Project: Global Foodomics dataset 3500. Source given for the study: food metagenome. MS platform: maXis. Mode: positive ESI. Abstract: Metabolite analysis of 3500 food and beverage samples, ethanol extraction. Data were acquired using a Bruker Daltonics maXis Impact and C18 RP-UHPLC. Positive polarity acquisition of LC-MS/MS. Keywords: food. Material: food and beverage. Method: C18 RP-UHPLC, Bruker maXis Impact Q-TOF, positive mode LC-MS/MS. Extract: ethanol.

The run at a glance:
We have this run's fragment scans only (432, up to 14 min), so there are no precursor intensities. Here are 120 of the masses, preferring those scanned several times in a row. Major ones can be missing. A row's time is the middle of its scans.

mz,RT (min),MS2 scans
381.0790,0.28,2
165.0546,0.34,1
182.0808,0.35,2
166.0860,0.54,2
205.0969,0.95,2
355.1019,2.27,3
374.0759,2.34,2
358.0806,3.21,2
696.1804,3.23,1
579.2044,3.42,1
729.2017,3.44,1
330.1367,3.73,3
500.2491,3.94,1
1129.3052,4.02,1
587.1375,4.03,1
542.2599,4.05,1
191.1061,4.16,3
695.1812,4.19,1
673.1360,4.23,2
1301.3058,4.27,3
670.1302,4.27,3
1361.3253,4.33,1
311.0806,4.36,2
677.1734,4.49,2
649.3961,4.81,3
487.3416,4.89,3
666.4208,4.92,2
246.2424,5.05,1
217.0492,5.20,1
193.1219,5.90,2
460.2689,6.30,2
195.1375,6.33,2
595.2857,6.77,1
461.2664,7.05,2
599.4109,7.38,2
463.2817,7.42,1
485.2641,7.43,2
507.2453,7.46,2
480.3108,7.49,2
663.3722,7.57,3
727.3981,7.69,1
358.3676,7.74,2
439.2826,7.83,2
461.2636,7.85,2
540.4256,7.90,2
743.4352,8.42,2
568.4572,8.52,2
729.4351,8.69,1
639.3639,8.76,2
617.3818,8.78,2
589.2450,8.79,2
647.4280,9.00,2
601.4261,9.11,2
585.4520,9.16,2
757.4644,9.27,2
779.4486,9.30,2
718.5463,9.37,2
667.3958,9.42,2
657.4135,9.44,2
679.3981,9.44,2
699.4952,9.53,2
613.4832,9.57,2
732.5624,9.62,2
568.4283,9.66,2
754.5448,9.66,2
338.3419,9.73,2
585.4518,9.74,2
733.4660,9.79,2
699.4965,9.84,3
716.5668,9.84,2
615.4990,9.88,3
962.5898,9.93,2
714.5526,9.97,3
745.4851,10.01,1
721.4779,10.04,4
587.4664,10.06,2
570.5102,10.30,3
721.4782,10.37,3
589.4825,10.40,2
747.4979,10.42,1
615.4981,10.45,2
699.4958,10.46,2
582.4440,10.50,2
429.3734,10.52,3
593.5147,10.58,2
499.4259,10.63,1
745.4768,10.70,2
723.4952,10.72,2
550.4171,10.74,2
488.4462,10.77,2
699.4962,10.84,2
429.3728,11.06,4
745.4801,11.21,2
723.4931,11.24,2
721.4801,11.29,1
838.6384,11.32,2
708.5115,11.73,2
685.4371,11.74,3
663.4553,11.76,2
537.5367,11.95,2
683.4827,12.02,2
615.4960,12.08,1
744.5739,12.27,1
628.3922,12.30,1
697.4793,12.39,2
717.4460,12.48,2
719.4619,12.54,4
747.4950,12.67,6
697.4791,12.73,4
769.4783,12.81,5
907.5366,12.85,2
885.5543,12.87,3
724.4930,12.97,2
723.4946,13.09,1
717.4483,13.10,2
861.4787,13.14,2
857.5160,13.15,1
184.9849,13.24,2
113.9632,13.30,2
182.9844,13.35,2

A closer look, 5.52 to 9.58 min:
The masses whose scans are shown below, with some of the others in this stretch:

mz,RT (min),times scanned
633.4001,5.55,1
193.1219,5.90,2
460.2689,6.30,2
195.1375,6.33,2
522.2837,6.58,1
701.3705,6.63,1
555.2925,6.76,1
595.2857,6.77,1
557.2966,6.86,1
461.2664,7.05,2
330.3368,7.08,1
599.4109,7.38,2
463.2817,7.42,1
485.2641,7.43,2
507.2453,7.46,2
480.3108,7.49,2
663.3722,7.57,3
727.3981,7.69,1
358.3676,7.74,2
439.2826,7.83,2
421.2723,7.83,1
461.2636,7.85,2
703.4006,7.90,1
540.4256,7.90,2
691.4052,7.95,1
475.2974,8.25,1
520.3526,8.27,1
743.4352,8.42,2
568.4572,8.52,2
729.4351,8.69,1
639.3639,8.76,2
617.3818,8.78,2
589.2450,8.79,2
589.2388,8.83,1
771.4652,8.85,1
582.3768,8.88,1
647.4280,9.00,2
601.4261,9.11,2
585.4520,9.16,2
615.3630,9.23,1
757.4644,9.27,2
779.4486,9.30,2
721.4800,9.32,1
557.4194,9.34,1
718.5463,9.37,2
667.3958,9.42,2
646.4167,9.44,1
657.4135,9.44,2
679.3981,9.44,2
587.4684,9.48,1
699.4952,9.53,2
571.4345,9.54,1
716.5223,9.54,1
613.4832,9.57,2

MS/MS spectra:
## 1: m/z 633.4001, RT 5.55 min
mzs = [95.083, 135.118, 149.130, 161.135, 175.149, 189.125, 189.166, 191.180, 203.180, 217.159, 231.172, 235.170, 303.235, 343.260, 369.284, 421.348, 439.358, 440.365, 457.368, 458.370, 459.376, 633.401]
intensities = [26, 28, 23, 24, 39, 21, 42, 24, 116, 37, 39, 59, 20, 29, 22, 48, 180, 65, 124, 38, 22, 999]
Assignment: C36H57O9+; most likely C36H56O9 as [M+H]+. No structure assigned.
Annotated peaks: 633.401 C36H57O9+ (precursor); 457.368 C30H49O3+ (loss of C6H8O6); 440.365 C30H48O2+•; 439.358 C30H47O2+ (loss of C6H10O7); 421.348 C30H45O+; 235.170 C15H23O2+; 217.159 C15H21O+; 203.180 C15H23+
Possible structures for C36H56O9 [M+H]+ (probability): Calenduloside E, CC1(C)CCC2(C(=O)O)CCC3(C)C(=CCC4C5(C)CCC(OC6OC(C(=O)O)C(O)C(O)C6O)C(C)(C)C5CCC43C)C2C1, p=0.26; none of these, p=0.74

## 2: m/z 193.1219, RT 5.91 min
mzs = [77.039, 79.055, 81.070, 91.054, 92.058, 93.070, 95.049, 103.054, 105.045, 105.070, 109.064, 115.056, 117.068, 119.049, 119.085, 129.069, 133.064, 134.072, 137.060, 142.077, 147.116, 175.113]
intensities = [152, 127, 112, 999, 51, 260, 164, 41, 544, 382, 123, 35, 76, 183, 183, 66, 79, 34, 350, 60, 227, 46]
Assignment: Tentatively Senkyunolide A, CCCCC1OC(=O)C2=C1CCC=C2 (C12H16O2, [M+H]+).
Annotated peaks: 147.116 C11H15+ (loss of CH2O2); 137.060 C8H9O2+ (loss of C4H8); 133.064 C9H9O+ (loss of C3H8O); 129.069 C10H9+; 119.085 C9H11+ (loss of C3H6O2); 119.049 C8H7O+ (loss of C4H10O); 109.064 C7H9O+ (loss of C5H8O); 105.070 C8H9+ (loss of C4H8O2); 103.054 C8H7+ (loss of C4H10O2); 95.049 C6H7O+ (loss of C6H10O); 93.070 C7H9+ (loss of C5H8O2); 91.054 C7H7+ (loss of C5H10O2); 81.070 C6H9+ (loss of C6H8O2); 79.055 C6H7+ (loss of C6H10O2); 77.039 C6H5+ (loss of C6H12O2)
Possible structures for C12H16O2 [M+H]+ (probability): Senkyunolide A, CCCCC1OC(=O)C2=C1CCC=C2, p=0.57; 3-butan-2-yl-4,5-dihydro-3H-2-benzofuran-1-one, CCC(C)C1OC(=O)C2=C1CCC=C2, p=0.05; none of these, p=0.38

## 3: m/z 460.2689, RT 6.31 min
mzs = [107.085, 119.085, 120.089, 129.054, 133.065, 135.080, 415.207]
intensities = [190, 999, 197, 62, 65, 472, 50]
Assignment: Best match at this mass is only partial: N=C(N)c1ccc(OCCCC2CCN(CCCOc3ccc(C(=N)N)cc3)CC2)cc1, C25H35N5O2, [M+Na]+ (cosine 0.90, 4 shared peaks). Small ions: 119.085 C9H11+, 107.085 C8H11+.

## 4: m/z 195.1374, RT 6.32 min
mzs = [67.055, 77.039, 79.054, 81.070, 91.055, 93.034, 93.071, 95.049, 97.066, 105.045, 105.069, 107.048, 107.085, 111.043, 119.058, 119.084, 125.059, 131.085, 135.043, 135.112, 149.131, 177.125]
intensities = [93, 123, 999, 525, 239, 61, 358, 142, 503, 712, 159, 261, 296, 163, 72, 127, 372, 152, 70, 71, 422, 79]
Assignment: Best ion formula, uncertain: C12H19O2+. This spectrum alone may not be enough to confirm it.
Annotated peaks: 131.085 C10H11+; 125.059 C7H9O2+ (loss of C5H10); 107.085 C8H11+ (loss of C4H8O2); 107.048 C7H7O+ (loss of C5H12O); 105.069 C8H9+ (loss of C4H10O2); 95.049 C6H7O+ (loss of C6H12O); 93.034 C6H5O+ (loss of C6H14O); 81.070 C6H9+ (loss of C6H10O2); 79.054 C6H7+ (loss of C6H12O2); 77.039 C6H5+ (loss of C6H14O2)

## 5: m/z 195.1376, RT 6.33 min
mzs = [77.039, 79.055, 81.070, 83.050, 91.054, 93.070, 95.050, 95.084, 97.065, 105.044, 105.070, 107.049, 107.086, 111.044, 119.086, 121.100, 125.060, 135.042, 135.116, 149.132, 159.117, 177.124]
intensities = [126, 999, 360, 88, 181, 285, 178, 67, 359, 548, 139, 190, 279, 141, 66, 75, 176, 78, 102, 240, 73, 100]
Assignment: The ion is C12H19O2+.
Annotated peaks: 159.117 C12H15+ (loss of 2 H2O); 149.132 C11H17+ (loss of CH2O2); 135.116 C10H15+ (loss of C2H4O2); 125.060 C7H9O2+ (loss of C5H10); 119.086 C9H11+ (loss of C3H8O2); 111.044 C6H7O2+ (loss of C6H12); 107.086 C8H11+ (loss of C4H8O2); 107.049 C7H7O+ (loss of C5H12O); 105.070 C8H9+ (loss of C4H10O2); 97.065 C6H9O+ (loss of C6H10O); 95.084 C7H11+ (loss of C5H8O2); 93.070 C7H9+ (loss of C5H10O2); 91.054 C7H7+ (loss of C5H12O2); 81.070 C6H9+ (loss of C6H10O2); 79.055 C6H7+ (loss of C6H12O2); 77.039 C6H5+ (loss of C6H14O2)

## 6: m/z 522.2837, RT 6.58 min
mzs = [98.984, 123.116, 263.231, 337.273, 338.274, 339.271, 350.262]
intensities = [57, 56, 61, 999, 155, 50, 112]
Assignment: The ion is C24H45NO9P+.
Annotated peaks: 337.273 C21H37O3+ (loss of C3H8NO6P); 123.116 C9H15+; 98.984 H4O4P+

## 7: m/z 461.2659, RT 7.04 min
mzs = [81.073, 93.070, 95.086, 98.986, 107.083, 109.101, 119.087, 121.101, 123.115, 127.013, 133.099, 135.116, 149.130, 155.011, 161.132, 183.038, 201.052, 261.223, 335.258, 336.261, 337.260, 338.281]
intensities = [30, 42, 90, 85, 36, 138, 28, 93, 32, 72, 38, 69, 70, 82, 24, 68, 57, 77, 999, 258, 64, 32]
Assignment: Tentatively CCC=CCC=CCC=CCCCCCCCC(=O)OCC(O)COP(=O)(O)OCC or a related isomer (C23H41O7P, [M+H]+). A better scan would help confirm this.
Annotated peaks: 335.258 C21H35O3+ (loss of C2H7O4P); 201.052 C5H14O6P+; 155.011 C3H8O5P+; 135.116 C10H15+; 121.101 C9H13+; 109.101 C8H13+; 93.070 C7H9+
Possible structures for C23H41O7P [M+H]+ (probability): CCC=CCC=CCC=CCCCCCCCC(=O)OCC(O)COP(=O)(O)OCC, p=0.39; CCC=CCC=CCC=CCCCCCCCC(=O)OC(CO)COP(=O)(O)OCC (in silico), p=0.03; none of these, p=0.58

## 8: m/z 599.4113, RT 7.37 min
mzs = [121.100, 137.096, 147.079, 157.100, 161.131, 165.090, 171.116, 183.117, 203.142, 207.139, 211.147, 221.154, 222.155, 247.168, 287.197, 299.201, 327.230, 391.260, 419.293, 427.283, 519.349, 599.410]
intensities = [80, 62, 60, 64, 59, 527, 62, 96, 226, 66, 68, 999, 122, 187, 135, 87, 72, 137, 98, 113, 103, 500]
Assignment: Best ion formula, uncertain: C40H55O4+. Class: Prenol lipids.
Annotated peaks: 599.410 C40H55O4+ (precursor); 519.349 C34H47O4+ (loss of C6H8); 427.283 C27H39O4+ (loss of C13H16); 419.293 C29H39O2+ (loss of C11H16O2); 391.260 C27H35O2+; 327.230 C22H31O2+; 299.201 C20H27O2+; 247.168 C16H23O2+; 221.154 C14H21O2+; 211.147 C16H19+; 203.142 C14H19O+; 183.117 C14H15+; 171.116 C13H15+; 165.090 C10H13O2+; 137.096 C9H13O+; 121.100 C9H13+

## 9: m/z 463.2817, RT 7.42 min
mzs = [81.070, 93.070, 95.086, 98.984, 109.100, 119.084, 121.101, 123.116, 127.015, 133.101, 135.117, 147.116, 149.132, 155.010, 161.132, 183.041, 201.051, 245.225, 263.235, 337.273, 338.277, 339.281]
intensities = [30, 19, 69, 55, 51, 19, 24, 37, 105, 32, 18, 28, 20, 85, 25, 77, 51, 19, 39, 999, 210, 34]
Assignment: Tentatively CCCCCC=CCC=CCCCCCCCC(=O)OCC(O)COP(=O)(O)OCC or a related isomer (C23H43O7P, [M+H]+).
Annotated peaks: 337.273 C21H37O3+ (loss of C2H7O4P); 201.051 C5H14O6P+; 183.041 C5H12O5P+; 155.010 C3H8O5P+; 127.015 C2H8O4P+; 109.100 C8H13+; 98.984 H4O4P+; 95.086 C7H11+
Possible structures for C23H43O7P [M+H]+ (probability): CCCCCC=CCC=CCCCCCCCC(=O)OCC(O)COP(=O)(O)OCC, p=0.41; CCCCCC=CCC=CCCCCCCCC(=O)OC(CO)COP(=O)(O)OCC (in silico), p=0.05; none of these, p=0.54

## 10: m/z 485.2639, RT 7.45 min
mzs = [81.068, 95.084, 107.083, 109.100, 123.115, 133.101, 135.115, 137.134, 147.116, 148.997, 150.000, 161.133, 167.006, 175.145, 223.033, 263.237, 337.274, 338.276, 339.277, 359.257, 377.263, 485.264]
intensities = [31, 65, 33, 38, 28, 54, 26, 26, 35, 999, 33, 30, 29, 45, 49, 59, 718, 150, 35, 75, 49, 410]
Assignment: Appears at about the same time as scan 9, and the two masses fit one molecule, C23H43O7P, as [M+H]+ there and [M+Na]+ here. Tentatively CCCCCC=CCC=CCCCCCCCC(=O)OCC(O)COP(=O)(O)OCC or a related isomer (C23H43O7P, [M+Na]+).
Annotated peaks: 485.264 C23H43NaO7P+ (precursor); 377.263 C21H38NaO4+ (loss of C2H5O3P); 359.257 C21H36NaO3+ (loss of C2H7O4P); 337.274 C21H37O3+ (loss of C2H6NaO4P); 263.237 C18H31O+; 223.033 C5H13NaO6P+; 148.997 C2H7NaO4P+; 133.101 C10H13+
Possible structures for C23H43O7P [M+Na]+ (probability): CCCCCC=CCC=CCCCCCCCC(=O)OCC(O)COP(=O)(O)OCC, p=0.35; CCCCCC=CCC=CCCCCCCCC(=O)OCC(O)COP(=O)(OC)OC (in silico), p=0.07; none of these, p=0.58

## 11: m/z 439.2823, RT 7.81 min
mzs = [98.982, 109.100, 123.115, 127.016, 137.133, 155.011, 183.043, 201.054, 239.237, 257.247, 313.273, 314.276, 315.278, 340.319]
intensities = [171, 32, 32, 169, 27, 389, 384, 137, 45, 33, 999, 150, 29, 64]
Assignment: Tentatively CCCCCCCCCCCCCCCC(=O)OCC(O)COP(=O)(O)OCC or a related isomer (C21H43O7P, [M+H]+).
Annotated peaks: 313.273 C19H37O3+ (loss of C2H7O4P); 239.237 C16H31O+; 155.011 C3H8O5P+; 127.016 C2H8O4P+

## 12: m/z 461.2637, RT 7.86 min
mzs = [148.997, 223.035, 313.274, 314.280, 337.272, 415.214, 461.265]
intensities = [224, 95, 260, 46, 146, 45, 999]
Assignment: Comes out with scan 11, and the two masses fit one molecule, C21H43O7P, as [M+H]+ there and [M+Na]+ here. Tentatively CCCCCCCCCCCCCCCC(=O)OCC(O)COP(=O)(O)OCC or a related isomer (C21H43O7P, [M+Na]+).
Annotated peaks: 461.265 C21H43NaO7P+ (precursor); 337.272 C19H38NaO3+ (loss of C2H5O4P); 313.274 C19H37O3+ (loss of C2H6NaO4P); 148.997 C2H7NaO4P+

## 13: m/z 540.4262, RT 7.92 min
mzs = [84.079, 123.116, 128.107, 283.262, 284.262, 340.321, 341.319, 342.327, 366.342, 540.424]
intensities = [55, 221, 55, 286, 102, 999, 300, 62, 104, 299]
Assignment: C31H58NO6+; most likely C31H57NO6 as [M+H]+. No structure assigned.
Annotated peaks: 540.424 C31H58NO6+ (precursor); 340.321 C21H42NO2+; 283.262 C18H35O2+; 128.107 C7H14NO+; 123.116 C9H15+
Possible structures for C31H57NO6 [M+H]+ (probability): CCCCCCCCCCCCCCCC(=O)OCCN1C(C)(C)CC(OC(=O)CCC(=O)O)CC1(C)C (in silico), p=0.23; none of these, p=0.77

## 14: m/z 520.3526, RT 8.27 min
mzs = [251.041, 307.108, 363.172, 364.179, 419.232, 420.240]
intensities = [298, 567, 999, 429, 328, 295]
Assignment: Tentatively bis(2,4-ditert-butylphenyl) ethyl phosphate, CCOP(=O)(Oc1ccc(C(C)(C)C)cc1C(C)(C)C)Oc1ccc(C(C)(C)C)cc1C(C)(C)C (C30H47O4P, [M+NH4]+).
Annotated peaks: 420.240 C24H37O4P+•; 419.232 C24H36O4P+ (loss of C6H15N); 364.179 C20H29O4P+•; 363.172 C20H28O4P+ (loss of C10H23N); 307.108 C16H20O4P+
Possible structures for C30H47O4P [M+NH4]+ (probability): bis(2,4-ditert-butylphenyl) ethyl phosphate, CCOP(=O)(Oc1ccc(C(C)(C)C)cc1C(C)(C)C)Oc1ccc(C(C)(C)C)cc1C(C)(C)C, p=0.66; none of these, p=0.34

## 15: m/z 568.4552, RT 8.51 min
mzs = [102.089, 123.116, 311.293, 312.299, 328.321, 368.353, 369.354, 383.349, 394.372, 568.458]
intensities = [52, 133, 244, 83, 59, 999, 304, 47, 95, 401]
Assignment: C33H62NO6+; most likely C33H61NO6 as [M+H]+. No structure assigned.
Annotated peaks: 568.458 C33H62NO6+ (precursor); 383.349 C24H47O3+ (loss of C9H15NO3); 368.353 C23H46NO2+; 328.321 C20H42NO2+; 311.293 C20H39O2+; 123.116 C9H15+
Possible structures for C33H61NO6 [M+H]+ (probability): CCCCCCCCCCCCCCCCCC(=O)OCCN1C(C)(C)CC(OC(=O)CCC(=O)O)CC1(C)C (in silico), p=0.21; none of these, p=0.79

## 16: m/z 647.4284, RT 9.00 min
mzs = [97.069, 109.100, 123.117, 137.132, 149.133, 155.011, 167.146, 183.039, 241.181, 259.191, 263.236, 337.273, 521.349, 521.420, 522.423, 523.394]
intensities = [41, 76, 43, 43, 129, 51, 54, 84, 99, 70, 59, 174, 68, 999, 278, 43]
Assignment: C34H64O9P+; most likely C34H63O9P as [M+H]+. No structure assigned.
Annotated peaks: 521.420 C32H57O5+ (loss of C2H7O4P); 337.273 C21H37O3+; 263.236 C18H31O+; 259.191 C14H27O4+; 155.011 C3H8O5P+; 149.133 C11H17+; 137.132 C10H17+; 123.117 C9H15+; 109.100 C8H13+
Possible structures for C34H63O9P [M+H]+ (probability): CCCCCC=CCC=CCCCCCCCC(=O)OC(COC(=O)CCCCCCCCCCO)COP(=O)(O)OCC (in silico), p=0.11; CCCCCC=CCC=CCCCCCCCC(=O)OCC(COP(=O)(O)OCC)OC(=O)CCCCCCCCCCO (in silico), p=0.05; none of these, p=0.84

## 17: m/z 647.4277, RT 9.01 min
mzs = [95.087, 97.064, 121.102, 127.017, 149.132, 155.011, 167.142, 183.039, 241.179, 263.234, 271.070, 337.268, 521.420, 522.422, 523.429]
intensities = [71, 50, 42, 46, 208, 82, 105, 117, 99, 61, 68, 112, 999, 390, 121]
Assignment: C34H64O9P+; most likely C34H63O9P as [M+H]+. No structure assigned.
Annotated peaks: 523.429 C32H60O3P+ (loss of C2H4O6); 521.420 C32H57O5+ (loss of C2H7O4P); 241.179 C14H25O3+; 155.011 C3H8O5P+; 149.132 C11H17+; 97.064 C6H9O+
Possible structures for C34H63O9P [M+H]+ (probability): CCCCCC=CCC=CCCCCCCCC(=O)OC(COC(=O)CCCCCCCCCCO)COP(=O)(O)OCC (in silico), p=0.11; CCCCCC=CCC=CCCCCCCCC(=O)OCC(COP(=O)(O)OCC)OC(=O)CCCCCCCCCCO (in silico), p=0.05; none of these, p=0.84

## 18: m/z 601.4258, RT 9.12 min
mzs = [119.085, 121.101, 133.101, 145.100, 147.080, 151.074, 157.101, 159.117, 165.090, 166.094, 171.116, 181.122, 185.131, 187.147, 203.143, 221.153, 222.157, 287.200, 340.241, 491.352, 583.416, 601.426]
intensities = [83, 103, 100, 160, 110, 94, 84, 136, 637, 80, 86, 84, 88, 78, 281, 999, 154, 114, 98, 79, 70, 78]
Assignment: The ion is C40H57O4+.
Annotated peaks: 601.426 C40H57O4+ (precursor); 583.416 C40H55O3+ (loss of H2O); 491.352 C33H47O3+ (loss of C7H10O); 287.200 C19H27O2+; 221.153 C14H21O2+; 203.143 C14H19O+; 187.147 C14H19+; 185.131 C14H17+; 181.122 C11H17O2+; 171.116 C13H15+; 165.090 C10H13O2+; 159.117 C12H15+; 157.101 C12H13+; 147.080 C10H11O+; 133.101 C10H13+; 121.101 C9H13+; 119.085 C9H11+

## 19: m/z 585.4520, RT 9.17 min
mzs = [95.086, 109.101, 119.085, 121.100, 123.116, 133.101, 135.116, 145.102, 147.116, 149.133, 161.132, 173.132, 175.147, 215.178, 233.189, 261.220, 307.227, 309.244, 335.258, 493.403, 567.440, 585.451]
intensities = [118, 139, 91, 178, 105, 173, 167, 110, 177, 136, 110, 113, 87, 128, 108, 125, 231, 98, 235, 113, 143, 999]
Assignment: The ion is C37H61O5+. Class: Glycerolipids.
Annotated peaks: 585.451 C37H61O5+ (precursor); 567.440 C37H59O4+ (loss of H2O); 493.403 C34H53O2+ (loss of C3H8O3); 335.258 C21H35O3+; 307.227 C19H31O3+; 261.220 C18H29O+; 233.189 C16H25O+; 215.178 C16H23+; 175.147 C13H19+; 173.132 C13H17+; 161.132 C12H17+; 149.133 C11H17+; 147.116 C11H15+; 145.102 C11H13+; 135.116 C10H15+; 133.101 C10H13+; 123.116 C9H15+; 121.100 C9H13+; 119.085 C9H11+; 109.101 C8H13+; 95.086 C7H11+

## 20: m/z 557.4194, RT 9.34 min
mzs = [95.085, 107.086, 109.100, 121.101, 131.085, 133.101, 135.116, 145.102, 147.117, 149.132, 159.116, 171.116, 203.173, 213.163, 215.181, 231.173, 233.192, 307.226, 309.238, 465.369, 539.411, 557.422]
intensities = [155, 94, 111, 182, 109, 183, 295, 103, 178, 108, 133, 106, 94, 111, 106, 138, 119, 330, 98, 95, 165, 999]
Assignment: Best ion formula, uncertain: C35H57O5+.
Annotated peaks: 557.422 C35H57O5+ (precursor); 539.411 C35H55O4+ (loss of H2O); 465.369 C32H49O2+ (loss of C3H8O3); 307.226 C19H31O3+; 231.173 C16H23O+; 213.163 C16H21+; 171.116 C13H15+; 159.116 C12H15+; 149.132 C11H17+; 147.117 C11H15+; 135.116 C10H15+; 133.101 C10H13+; 131.085 C10H11+; 121.101 C9H13+; 109.100 C8H13+; 107.086 C8H11+; 95.085 C7H11+

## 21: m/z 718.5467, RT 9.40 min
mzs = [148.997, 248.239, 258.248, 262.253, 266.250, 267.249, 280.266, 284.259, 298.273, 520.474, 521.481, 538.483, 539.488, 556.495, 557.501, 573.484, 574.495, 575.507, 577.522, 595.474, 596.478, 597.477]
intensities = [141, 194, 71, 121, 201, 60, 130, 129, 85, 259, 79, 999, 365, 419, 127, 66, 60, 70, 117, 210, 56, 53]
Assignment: Tentatively the lipid HexCer 33:1;O4 (C39H75NO10, [M+H]+).
Annotated peaks: 595.474 C32H67O9+ (loss of C7H9NO); 573.484 C37H65O4+; 556.495 C33H66NO5+ (loss of C6H10O5); 538.483 C33H64NO4+ (loss of C6H12O6); 520.474 C33H62NO3+ (loss of C6H14O7); 298.273 C18H36NO2+; 284.259 C17H34NO2+; 262.253 C18H32N+

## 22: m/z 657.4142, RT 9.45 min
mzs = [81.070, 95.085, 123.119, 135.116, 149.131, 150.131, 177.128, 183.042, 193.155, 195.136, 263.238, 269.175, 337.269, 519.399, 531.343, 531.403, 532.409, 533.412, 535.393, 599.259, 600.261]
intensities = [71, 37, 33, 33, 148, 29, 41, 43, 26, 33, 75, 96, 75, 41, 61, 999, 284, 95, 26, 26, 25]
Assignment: Best ion formula, uncertain: C35H62O9P+.
Annotated peaks: 532.409 C33H56O5+•; 531.403 C33H55O5+ (loss of C2H7O4P); 531.343 C28H52O7P+ (loss of C7H10O2); 269.175 C15H25O4+; 263.238 C18H31O+; 183.042 C5H12O5P+; 81.070 C6H9+
Possible structures for C35H61O9P [M+H]+ (probability): CCCCCC=CCC=CCCCCCCCC(=O)OCC(COP(=O)(O)OCC)OC(=O)CCCCCCCC=CCC=O (in silico), p=0.19; none of these, p=0.81

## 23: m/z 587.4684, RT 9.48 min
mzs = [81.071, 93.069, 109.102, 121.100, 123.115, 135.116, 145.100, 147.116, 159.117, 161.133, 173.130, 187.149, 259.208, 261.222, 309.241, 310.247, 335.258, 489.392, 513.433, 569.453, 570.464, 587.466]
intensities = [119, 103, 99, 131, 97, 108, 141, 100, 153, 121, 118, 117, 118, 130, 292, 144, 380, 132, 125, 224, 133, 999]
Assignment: Best ion formula, uncertain: C37H63O5+.
Annotated peaks: 587.466 C37H63O5+ (precursor); 570.464 C37H62O4+•; 569.453 C37H61O4+ (loss of H2O); 489.392 C31H53O4+ (loss of C6H10O); 335.258 C21H35O3+; 309.241 C19H33O3+; 261.222 C18H29O+; 161.133 C12H17+; 159.117 C12H15+; 147.116 C11H15+; 145.100 C11H13+; 135.116 C10H15+; 109.102 C8H13+; 93.069 C7H9+

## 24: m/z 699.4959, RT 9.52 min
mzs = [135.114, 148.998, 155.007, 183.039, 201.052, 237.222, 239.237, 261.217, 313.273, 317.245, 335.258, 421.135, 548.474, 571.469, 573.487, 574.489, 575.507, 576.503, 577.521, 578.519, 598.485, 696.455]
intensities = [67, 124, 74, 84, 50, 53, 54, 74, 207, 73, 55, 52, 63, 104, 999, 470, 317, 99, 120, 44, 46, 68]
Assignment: Tentatively CCC=CCC=CCC=CCCCCCCCC(=O)OC(COC(=O)CCCCCCCCCCCCCCC)COP(=O)(O)OCC or a related isomer (C39H71O8P, [M+H]+).
Annotated peaks: 577.521 C37H69O4+ (loss of C2H3O4P); 573.487 C37H65O4+ (loss of C2H7O4P); 571.469 C37H63O4+; 335.258 C21H35O3+; 317.245 C21H33O2+; 313.273 C19H37O3+; 239.237 C16H31O+; 237.222 C16H29O+; 201.052 C5H14O6P+

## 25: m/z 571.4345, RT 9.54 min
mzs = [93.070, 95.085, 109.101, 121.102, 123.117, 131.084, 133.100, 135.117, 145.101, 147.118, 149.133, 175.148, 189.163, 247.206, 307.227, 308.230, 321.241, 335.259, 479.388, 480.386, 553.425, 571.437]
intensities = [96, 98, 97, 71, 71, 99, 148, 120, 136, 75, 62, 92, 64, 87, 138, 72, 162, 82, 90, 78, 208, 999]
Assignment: Best ion formula, uncertain: C36H59O5+.
Annotated peaks: 571.437 C36H59O5+ (precursor); 553.425 C36H57O4+ (loss of H2O); 479.388 C33H51O2+ (loss of C3H8O3); 335.259 C21H35O3+; 321.241 C20H33O3+; 307.227 C19H31O3+; 247.206 C17H27O+; 189.163 C14H21+; 175.148 C13H19+; 149.133 C11H17+; 145.101 C11H13+; 135.117 C10H15+; 133.100 C10H13+; 123.117 C9H15+; 109.101 C8H13+; 95.085 C7H11+; 93.070 C7H9+

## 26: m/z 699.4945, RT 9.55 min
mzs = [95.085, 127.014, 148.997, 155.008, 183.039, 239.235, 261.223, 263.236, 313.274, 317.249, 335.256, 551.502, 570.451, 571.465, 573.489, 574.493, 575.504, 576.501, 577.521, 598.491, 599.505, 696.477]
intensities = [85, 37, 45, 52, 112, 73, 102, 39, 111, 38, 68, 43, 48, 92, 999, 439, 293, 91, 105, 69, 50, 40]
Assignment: Tentatively CCC=CCC=CCC=CCCCCCCCC(=O)OC(COC(=O)CCCCCCCCCCCCCCC)COP(=O)(O)OCC or a related isomer (C39H71O8P, [M+H]+).
Annotated peaks: 599.505 C39H67O4+; 577.521 C37H69O4+ (loss of C2H3O4P); 575.504 C37H67O4+ (loss of C2H5O4P); 573.489 C37H65O4+ (loss of C2H7O4P); 551.502 C35H67O4+ (loss of C4H5O4P); 335.256 C21H35O3+; 313.274 C19H37O3+; 239.235 C16H31O+; 95.085 C7H11+

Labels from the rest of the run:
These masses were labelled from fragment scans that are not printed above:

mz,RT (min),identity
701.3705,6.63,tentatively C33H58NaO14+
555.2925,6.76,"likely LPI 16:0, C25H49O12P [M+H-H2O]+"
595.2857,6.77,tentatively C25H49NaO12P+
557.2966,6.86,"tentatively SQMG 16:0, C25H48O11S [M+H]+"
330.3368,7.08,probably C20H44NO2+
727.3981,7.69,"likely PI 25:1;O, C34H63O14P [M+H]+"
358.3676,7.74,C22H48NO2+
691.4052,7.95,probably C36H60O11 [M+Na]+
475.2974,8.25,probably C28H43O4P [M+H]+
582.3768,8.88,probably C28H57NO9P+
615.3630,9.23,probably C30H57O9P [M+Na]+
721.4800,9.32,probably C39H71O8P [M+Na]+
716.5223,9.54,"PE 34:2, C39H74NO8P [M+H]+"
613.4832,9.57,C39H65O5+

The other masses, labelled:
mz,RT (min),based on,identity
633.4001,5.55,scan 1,probably C36H56O9 [M+H]+
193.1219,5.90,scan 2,"tentatively Senkyunolide A, C12H16O2 [M+H]+"
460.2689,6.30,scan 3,unlabelled
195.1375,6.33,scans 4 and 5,tentatively C12H19O2+
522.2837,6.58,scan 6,C24H45NO9P+
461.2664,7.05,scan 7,"tentatively CCC=CCC=CCC=CCCCCCCCC(=O)OCC(O)COP(=O)(O)OCC or an isomer, C23H41O7P [M+H]+"
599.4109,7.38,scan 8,tentatively C40H55O4+
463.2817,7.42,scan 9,"tentatively CCCCCC=CCC=CCCCCCCCC(=O)OCC(O)COP(=O)(O)OCC or an isomer, C23H43O7P [M+H]+"
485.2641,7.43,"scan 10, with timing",probably [M+Na]+ of the molecule that gives 463.2817 (tentatively CCCCCC=CCC=CCCCCCCCC(=O)OCC(O)COP(=O)(O)OCC or an isomer)
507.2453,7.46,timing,probably [M+2Na-H]+ of the molecule that gives 463.2817 (tentatively CCCCCC=CCC=CCCCCCCCC(=O)OCC(O)COP(=O)(O)OCC or an isomer)
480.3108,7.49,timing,probably [M+NH4]+ of the molecule that gives 463.2817 (tentatively CCCCCC=CCC=CCCCCCCCC(=O)OCC(O)COP(=O)(O)OCC or an isomer)
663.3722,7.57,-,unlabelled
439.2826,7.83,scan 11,"tentatively CCCCCCCCCCCCCCCC(=O)OCC(O)COP(=O)(O)OCC or an isomer, C21H43O7P [M+H]+"
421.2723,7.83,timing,probably [M+H-H2O]+ of the molecule that gives 439.2826 (tentatively CCCCCCCCCCCCCCCC(=O)OCC(O)COP(=O)(O)OCC or an isomer)
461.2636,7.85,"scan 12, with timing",probably [M+Na]+ of the molecule that gives 439.2826 (tentatively CCCCCCCCCCCCCCCC(=O)OCC(O)COP(=O)(O)OCC or an isomer)
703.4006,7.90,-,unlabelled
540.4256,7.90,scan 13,probably C31H57NO6 [M+H]+
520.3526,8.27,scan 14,"tentatively bis(2,4-ditert-butylphenyl) ethyl phosphate, C30H47O4P [M+NH4]+, usually a lab contaminant"
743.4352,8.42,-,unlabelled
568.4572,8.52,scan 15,probably C33H61NO6 [M+H]+
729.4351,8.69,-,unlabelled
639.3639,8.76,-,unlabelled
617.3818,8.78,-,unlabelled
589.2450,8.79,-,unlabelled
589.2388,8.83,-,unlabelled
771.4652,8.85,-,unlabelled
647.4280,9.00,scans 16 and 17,probably C34H63O9P [M+H]+
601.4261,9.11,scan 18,C40H57O4+
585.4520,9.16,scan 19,C37H61O5+
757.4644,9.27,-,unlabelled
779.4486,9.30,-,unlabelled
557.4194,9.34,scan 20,tentatively C35H57O5+
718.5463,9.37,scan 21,"tentatively HexCer 33:1;O4, C39H75NO10 [M+H]+"
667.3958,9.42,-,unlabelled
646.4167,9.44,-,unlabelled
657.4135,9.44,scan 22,tentatively C35H62O9P+
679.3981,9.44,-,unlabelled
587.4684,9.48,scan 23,tentatively C37H63O5+
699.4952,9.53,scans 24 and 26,"tentatively CCC=CCC=CCC=CCCCCCCCC(=O)OC(COC(=O)CCCCCCCCCCCCCCC)COP(=O)(O)OCC or an isomer, C39H71O8P [M+H]+"
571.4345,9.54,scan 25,tentatively C36H59O5+

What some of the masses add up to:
- At 7.42 min, 4 masses probably come from one molecule, tentatively CCCCCC=CCC=CCCCCCCCC(=O)OCC(O)COP(=O)(O)OCC or an isomer (C23H43O7P): 463.2817 [M+H]+, 485.2641 [M+Na]+, 480.3108 [M+NH4]+ and 507.2453 [M+2Na-H]+.
- At 7.83 min, 3 masses probably come from one molecule, tentatively CCCCCCCCCCCCCCCC(=O)OCC(O)COP(=O)(O)OCC or an isomer (C21H43O7P): 439.2826 [M+H]+, 461.2636 [M+Na]+ and 421.2723 [M+H-H2O]+.